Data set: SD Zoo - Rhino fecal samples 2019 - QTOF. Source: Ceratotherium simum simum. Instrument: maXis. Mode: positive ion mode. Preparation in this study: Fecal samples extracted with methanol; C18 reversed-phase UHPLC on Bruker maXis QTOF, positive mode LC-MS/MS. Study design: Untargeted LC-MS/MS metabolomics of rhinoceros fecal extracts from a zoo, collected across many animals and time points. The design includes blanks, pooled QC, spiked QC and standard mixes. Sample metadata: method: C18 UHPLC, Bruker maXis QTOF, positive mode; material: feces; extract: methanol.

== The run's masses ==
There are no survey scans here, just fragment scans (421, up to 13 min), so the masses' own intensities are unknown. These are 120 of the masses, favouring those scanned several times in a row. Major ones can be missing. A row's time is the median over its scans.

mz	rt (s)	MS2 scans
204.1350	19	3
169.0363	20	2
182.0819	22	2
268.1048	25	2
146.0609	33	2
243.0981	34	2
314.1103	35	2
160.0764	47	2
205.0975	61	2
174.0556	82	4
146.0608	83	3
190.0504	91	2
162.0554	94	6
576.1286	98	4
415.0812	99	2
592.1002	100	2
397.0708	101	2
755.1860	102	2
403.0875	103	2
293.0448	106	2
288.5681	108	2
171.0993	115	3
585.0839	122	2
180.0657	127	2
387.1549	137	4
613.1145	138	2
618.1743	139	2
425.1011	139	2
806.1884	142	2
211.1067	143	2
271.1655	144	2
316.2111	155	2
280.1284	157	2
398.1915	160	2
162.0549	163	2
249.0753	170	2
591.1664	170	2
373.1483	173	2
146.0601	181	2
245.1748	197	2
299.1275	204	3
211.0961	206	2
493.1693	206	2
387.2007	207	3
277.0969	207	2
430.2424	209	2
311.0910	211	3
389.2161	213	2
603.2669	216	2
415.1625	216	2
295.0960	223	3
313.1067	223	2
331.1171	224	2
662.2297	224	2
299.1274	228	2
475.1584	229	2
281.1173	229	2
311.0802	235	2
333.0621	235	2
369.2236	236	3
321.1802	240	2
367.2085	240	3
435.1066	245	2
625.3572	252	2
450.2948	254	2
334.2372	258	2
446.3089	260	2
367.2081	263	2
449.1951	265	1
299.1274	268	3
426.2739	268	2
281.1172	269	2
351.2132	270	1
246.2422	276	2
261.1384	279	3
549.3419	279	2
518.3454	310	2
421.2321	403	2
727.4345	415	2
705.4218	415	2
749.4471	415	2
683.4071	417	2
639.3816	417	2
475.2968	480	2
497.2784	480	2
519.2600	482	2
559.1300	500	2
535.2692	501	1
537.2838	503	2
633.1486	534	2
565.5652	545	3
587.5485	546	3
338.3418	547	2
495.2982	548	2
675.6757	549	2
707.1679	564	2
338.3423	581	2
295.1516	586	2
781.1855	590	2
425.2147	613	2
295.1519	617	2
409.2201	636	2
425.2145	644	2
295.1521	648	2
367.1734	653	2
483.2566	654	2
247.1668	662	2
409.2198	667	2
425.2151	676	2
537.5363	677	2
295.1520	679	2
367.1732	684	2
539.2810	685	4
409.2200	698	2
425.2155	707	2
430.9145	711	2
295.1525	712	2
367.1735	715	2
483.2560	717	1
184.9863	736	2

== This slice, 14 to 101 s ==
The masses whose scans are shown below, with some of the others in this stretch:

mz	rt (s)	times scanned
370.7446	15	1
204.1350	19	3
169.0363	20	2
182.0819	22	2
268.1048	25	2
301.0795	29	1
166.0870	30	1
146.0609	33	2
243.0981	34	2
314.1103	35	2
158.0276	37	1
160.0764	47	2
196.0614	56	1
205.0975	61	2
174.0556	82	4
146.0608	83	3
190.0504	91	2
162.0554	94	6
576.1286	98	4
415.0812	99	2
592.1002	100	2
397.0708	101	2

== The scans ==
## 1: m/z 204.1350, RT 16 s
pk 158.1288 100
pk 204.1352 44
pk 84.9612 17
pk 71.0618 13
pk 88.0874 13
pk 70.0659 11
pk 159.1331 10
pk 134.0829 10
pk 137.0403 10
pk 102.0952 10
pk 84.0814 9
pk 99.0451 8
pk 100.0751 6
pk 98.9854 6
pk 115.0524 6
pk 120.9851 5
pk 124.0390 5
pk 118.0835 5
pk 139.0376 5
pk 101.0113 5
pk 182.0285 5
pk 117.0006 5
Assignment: Likely formula C8H17N3O3 ([M+H]+, ion C8H18N3O3+). This scan alone may not settle the call.
Peak formulas, by exact mass:
  70.0659 C4H8N+
  71.0618 C3H7N2+
  84.0814 C5H10N+
  88.0874 C3H10N3+
  99.0451 C5H7O2+
  100.0751 C5H10NO+
  158.1288 C7H16N3O+
  204.1352 C8H18N3O3+ (precursor)

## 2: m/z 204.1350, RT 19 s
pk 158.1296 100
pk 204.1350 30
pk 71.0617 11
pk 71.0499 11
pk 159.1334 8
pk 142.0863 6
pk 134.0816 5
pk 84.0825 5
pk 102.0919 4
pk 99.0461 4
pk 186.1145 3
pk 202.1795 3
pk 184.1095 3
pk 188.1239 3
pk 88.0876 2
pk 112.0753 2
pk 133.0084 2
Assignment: Likely formula C8H17N3O3 ([M+H]+, ion C8H18N3O3+). This scan alone may not settle the call.
Peak formulas, by exact mass:
  71.0499 C4H7O+
  71.0617 C3H7N2+
  102.0919 C5H12NO+
  134.0816 C5H12NO3+
  142.0863 C7H12NO2+
  158.1296 C7H16N3O+
  204.1350 C8H18N3O3+ (precursor)

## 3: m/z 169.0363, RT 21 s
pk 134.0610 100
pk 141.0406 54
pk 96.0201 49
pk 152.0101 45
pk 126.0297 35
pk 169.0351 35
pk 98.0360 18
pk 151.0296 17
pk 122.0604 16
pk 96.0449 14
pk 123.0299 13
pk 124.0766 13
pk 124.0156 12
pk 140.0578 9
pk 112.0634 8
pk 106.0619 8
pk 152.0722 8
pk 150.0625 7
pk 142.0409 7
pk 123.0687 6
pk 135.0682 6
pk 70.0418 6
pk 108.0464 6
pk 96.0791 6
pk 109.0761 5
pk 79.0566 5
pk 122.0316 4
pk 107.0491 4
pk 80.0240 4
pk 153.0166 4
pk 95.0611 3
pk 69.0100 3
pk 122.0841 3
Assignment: Composition C5H5N4O3+; not identified further. Likely class: Imidazopyrimidines.
Peak formulas, by exact mass:
  96.0201 C3H2N3O+
  98.0360 C3H4N3O+
  123.0299 C4H3N4O+
  124.0156 C4H2N3O2+
  126.0297 C4H4N3O2+
  141.0406 C4H5N4O2+
  169.0351 C5H5N4O3+ (precursor)

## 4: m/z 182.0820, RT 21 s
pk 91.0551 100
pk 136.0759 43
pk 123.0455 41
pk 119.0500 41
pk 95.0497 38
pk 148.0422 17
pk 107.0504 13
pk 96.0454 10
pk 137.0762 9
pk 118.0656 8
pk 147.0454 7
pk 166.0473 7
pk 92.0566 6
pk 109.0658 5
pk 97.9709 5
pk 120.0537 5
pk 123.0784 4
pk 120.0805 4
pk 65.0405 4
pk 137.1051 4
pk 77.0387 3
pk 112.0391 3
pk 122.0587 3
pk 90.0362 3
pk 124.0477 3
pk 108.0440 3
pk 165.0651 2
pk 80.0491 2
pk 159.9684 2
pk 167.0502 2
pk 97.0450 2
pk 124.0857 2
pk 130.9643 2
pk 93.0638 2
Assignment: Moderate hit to Tyrosine, C(=O)(O)C(N)Cc1ccc(O)cc1; C9H11NO3 as [M+H]+. The formula is firmer than the structure. Ambiguous: 3-Hydroxyphenylalanine (NC(Cc1cccc(O)c1)C(=O)O) fits too. (Organic acids and derivatives / Carboxylic acids and derivatives).
Peak formulas, by exact mass:
  77.0387 C6H5+
  91.0551 C7H7+
  95.0497 C6H7O+
  107.0504 C7H7O+
  119.0500 C8H7O+
  123.0455 C7H7O2+
  136.0759 C8H10NO+

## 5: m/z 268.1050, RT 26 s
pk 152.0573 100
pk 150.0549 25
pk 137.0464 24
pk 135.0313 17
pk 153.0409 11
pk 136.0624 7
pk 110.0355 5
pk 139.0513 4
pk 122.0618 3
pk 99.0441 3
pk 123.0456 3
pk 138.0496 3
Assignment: Likely formula C10H13N5O4 ([M+H]+, ion C10H14N5O4+). Likely class: Purine nucleosides.
Peak formulas, by exact mass:
  110.0355 C4H4N3O+
  135.0313 C5H3N4O+
  136.0624 C5H6N5+
  137.0464 C5H5N4O+
  150.0549 C8H8NO2+
  152.0573 C5H6N5O+
  153.0409 C5H5N4O2+

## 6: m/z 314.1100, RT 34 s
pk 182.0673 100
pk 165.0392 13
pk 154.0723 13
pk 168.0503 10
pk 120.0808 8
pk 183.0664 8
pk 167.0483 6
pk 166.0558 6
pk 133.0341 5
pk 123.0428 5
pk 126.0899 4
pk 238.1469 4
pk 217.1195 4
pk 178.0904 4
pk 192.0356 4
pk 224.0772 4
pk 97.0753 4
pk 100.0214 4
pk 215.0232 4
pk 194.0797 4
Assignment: Likely formula C11H15N5O6 ([M+H]+, ion C11H16N5O6+).
Peak formulas, by exact mass:
  120.0808 C8H10N+
  165.0392 C5H9O6+
  168.0503 C4H10NO6+
  182.0673 C6H8N5O2+
Candidates for C11H15N5O6 [M+H]+, with the chance of each:
  COc1nc2c(=O)[nH]c(N)nc2n1C1OC(CO)C(O)C1O, p=29%
  Cn1c(=O)n(C2OC(CO)C(O)C2O)c2nc(N)[nH]c(=O)c21, p=16%
  Cn1c(N)nc2c([nH]c(=O)n2C2OC(CO)C(O)C2O)c1=O, p=13%
  COc1nn(C2OC(CO)C(O)C2O)c2nc(N)[nH]c(=O)c12, p=6%
  Cn1c(N)c2[nH]c(=O)n(C3OC(CO)C(O)C3O)c2nc1=O, p=4%
  other, p=32%

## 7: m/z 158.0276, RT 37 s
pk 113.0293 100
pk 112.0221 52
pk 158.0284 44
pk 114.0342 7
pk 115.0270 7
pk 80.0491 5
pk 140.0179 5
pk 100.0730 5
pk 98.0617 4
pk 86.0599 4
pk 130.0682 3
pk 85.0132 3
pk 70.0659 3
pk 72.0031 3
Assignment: [M+H]+ of C6H7NO2S, probably Cc1ncsc1CC(=O)O.
Peak formulas, by exact mass:
  80.0491 C5H6N+
  112.0221 C5H6NS+
  140.0179 C6H6NOS+
  158.0284 C6H8NO2S+ (precursor)
Candidates for C6H7NO2S [M+H]+, with the chance of each:
  Cc1ncsc1CC(=O)O, p=74%
  other, p=26%

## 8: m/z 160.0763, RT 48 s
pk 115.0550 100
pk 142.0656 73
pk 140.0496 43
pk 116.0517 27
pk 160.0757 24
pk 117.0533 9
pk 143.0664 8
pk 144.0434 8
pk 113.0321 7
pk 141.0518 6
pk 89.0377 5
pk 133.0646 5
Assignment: Likely formula C10H9NO ([M+H]+, ion C10H10NO+).
Peak formulas, by exact mass:
  89.0377 C7H5+
  115.0550 C9H7+
  133.0646 C9H9O+
  142.0656 C10H8N+
  160.0757 C10H10NO+ (precursor)

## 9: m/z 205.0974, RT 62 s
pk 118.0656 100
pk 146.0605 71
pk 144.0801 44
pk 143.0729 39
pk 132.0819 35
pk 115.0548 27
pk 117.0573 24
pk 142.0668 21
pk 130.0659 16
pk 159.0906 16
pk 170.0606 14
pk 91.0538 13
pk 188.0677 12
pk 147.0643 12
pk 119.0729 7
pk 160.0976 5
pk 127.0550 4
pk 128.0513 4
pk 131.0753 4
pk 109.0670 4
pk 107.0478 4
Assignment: Putatively Tryptophan (C11H12N2O2, [M+H]+): NC(Cc1c[nH]c2ccccc12)C(=O)O. Compound class: Organoheterocyclic compounds / Indoles and derivatives.
Peak formulas, by exact mass:
  91.0538 C7H7+
  115.0548 C9H7+
  117.0573 C8H7N+•
  118.0656 C8H8N+
  127.0550 C10H7+
  130.0659 C9H8N+ indolylmethyl (quinolinium)
  132.0819 C9H10N+
  143.0729 C10H9N+•
  144.0801 C10H10N+
  146.0605 C9H8NO+
  170.0606 C11H8NO+

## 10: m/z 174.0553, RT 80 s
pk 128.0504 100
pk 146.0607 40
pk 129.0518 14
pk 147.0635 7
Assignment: Composition C10H8NO2+; not identified further. Likely class: Indoles and derivatives.
Peak formulas, by exact mass:
  128.0504 C9H6N+
  146.0607 C9H8NO+

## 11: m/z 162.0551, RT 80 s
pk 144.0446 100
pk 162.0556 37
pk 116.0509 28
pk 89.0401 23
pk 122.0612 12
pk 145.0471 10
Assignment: Likely formula C9H7NO2 ([M+H]+, ion C9H8NO2+).
Peak formulas, by exact mass:
  116.0509 C8H6N+
  144.0446 C9H6NO+
  162.0556 C9H8NO2+ (precursor)
Candidates for C9H7NO2 [M+H]+, with the chance of each:
  2,4-Quinolinediol, Oc1cc(O)c2ccccc2n1, p=19%
  2,8-Quinolinediol, O=c1ccc2cccc(O)c2[nH]1, p=6%
  quinoline-2,6-diol, Oc1ccc2nc(O)ccc2c1, p=4%
  7-hydroxy-1H-quinolin-2-one, O=c1ccc2ccc(O)cc2[nH]1, p=4%
  other, p=67%

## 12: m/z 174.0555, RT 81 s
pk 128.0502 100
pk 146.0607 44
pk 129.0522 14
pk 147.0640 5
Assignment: Composition C10H8NO2+; not identified further. Likely class: Indoles and derivatives.
Peak formulas, by exact mass:
  128.0502 C9H6N+
  146.0607 C9H8NO+

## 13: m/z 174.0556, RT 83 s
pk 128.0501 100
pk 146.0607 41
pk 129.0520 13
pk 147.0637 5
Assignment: Composition C10H8NO2+; not identified further. Likely class: Indoles and derivatives.
Peak formulas, by exact mass:
  128.0501 C9H6N+
  146.0607 C9H8NO+

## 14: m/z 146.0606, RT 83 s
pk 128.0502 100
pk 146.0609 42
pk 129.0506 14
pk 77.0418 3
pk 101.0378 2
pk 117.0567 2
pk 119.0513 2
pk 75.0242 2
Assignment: Composition C9H8NO+; not identified further. Likely class: Isoquinolines and derivatives. Possibly formed in the source.
Peak formulas, by exact mass:
  128.0502 C9H6N+
  146.0609 C9H8NO+ (precursor)

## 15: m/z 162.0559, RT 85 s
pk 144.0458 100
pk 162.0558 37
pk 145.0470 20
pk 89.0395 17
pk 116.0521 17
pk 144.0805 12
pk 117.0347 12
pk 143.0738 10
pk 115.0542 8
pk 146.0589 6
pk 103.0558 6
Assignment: Likely formula C9H7NO2 ([M+H]+, ion C9H8NO2+).
Peak formulas, by exact mass:
  89.0395 C7H5+
  117.0347 C8H5O+
  144.0458 C9H6NO+
  162.0558 C9H8NO2+ (precursor)
Candidates for C9H7NO2 [M+H]+, with the chance of each:
  2,4-Quinolinediol, Oc1cc(O)c2ccccc2n1, p=19%
  2,8-Quinolinediol, O=c1ccc2cccc(O)c2[nH]1, p=6%
  quinoline-2,6-diol, Oc1ccc2nc(O)ccc2c1, p=4%
  7-hydroxy-1H-quinolin-2-one, O=c1ccc2ccc(O)cc2[nH]1, p=4%
  other, p=67%

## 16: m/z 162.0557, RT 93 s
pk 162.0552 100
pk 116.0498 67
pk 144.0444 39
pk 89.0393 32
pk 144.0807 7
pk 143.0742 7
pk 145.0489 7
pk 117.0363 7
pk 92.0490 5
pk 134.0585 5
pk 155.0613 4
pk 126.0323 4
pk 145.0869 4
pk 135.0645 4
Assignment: Composition C9H8NO2+; not identified further. Likely class: Quinolines and derivatives. Possibly formed in the source.
Peak formulas, by exact mass:
  89.0393 C7H5+
  92.0490 C6H6N+
  116.0498 C8H6N+
  144.0444 C9H6NO+
  162.0552 C9H8NO2+ (precursor)

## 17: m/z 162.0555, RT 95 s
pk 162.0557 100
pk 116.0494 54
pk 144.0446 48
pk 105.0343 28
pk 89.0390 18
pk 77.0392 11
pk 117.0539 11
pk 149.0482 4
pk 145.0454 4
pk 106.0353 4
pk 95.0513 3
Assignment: Composition C9H8NO2+; not identified further. Likely class: Quinolines and derivatives.
Peak formulas, by exact mass:
  77.0392 C6H5+
  89.0390 C7H5+
  105.0343 C7H5O+
  116.0494 C8H6N+
  144.0446 C9H6NO+
  162.0557 C9H8NO2+ (precursor)

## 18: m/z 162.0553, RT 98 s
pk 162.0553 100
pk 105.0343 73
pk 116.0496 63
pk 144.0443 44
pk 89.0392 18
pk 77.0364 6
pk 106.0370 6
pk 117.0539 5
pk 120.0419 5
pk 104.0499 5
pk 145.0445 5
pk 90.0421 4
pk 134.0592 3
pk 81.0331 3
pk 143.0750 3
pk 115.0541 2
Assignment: Likely formula C9H7NO2 ([M+H]+, ion C9H8NO2+).
Peak formulas, by exact mass:
  89.0392 C7H5+
  104.0499 C7H6N+
  105.0343 C7H5O+
  116.0496 C8H6N+
  144.0443 C9H6NO+
  162.0553 C9H8NO2+ (precursor)

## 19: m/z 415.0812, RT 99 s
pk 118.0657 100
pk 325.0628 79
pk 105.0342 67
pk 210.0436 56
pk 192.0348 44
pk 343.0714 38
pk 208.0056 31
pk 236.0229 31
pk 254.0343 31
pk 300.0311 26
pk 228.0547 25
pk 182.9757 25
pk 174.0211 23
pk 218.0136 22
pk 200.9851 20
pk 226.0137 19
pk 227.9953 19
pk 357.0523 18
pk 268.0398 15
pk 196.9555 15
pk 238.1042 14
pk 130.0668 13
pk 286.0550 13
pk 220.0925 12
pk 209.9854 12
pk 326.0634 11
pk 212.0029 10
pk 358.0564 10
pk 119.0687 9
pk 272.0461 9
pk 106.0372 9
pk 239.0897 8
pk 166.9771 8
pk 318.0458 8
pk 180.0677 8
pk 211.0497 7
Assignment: Candidate ion formulas, none certain: C16H19N2O9S+ 0.19. Neutral losses: C8H13NO5 to 212.0029. Small ions: 118.0657 C8H8N+.

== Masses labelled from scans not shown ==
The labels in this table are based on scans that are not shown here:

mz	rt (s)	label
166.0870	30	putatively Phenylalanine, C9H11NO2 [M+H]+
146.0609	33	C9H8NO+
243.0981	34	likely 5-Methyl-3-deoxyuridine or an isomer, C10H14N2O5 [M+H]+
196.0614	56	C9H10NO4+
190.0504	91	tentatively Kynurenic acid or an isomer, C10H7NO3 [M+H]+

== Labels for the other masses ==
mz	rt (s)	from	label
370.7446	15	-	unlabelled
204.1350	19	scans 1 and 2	probably C8H17N3O3 [M+H]+
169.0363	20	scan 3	C5H5N4O3+
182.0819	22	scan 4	tentatively Tyrosine or an isomer, C9H11NO3 [M+H]+
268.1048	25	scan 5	probably C10H13N5O4 [M+H]+
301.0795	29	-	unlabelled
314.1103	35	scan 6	probably C11H15N5O6 [M+H]+
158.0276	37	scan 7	likely Cc1ncsc1CC(=O)O, C6H7NO2S [M+H]+
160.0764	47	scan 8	probably C10H9NO [M+H]+
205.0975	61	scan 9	putatively Tryptophan, C11H12N2O2 [M+H]+
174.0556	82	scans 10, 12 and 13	C10H8NO2+
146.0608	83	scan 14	C9H8NO+
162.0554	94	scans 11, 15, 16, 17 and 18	probably C9H7NO2 [M+H]+
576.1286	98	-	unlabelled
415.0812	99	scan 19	unlabelled
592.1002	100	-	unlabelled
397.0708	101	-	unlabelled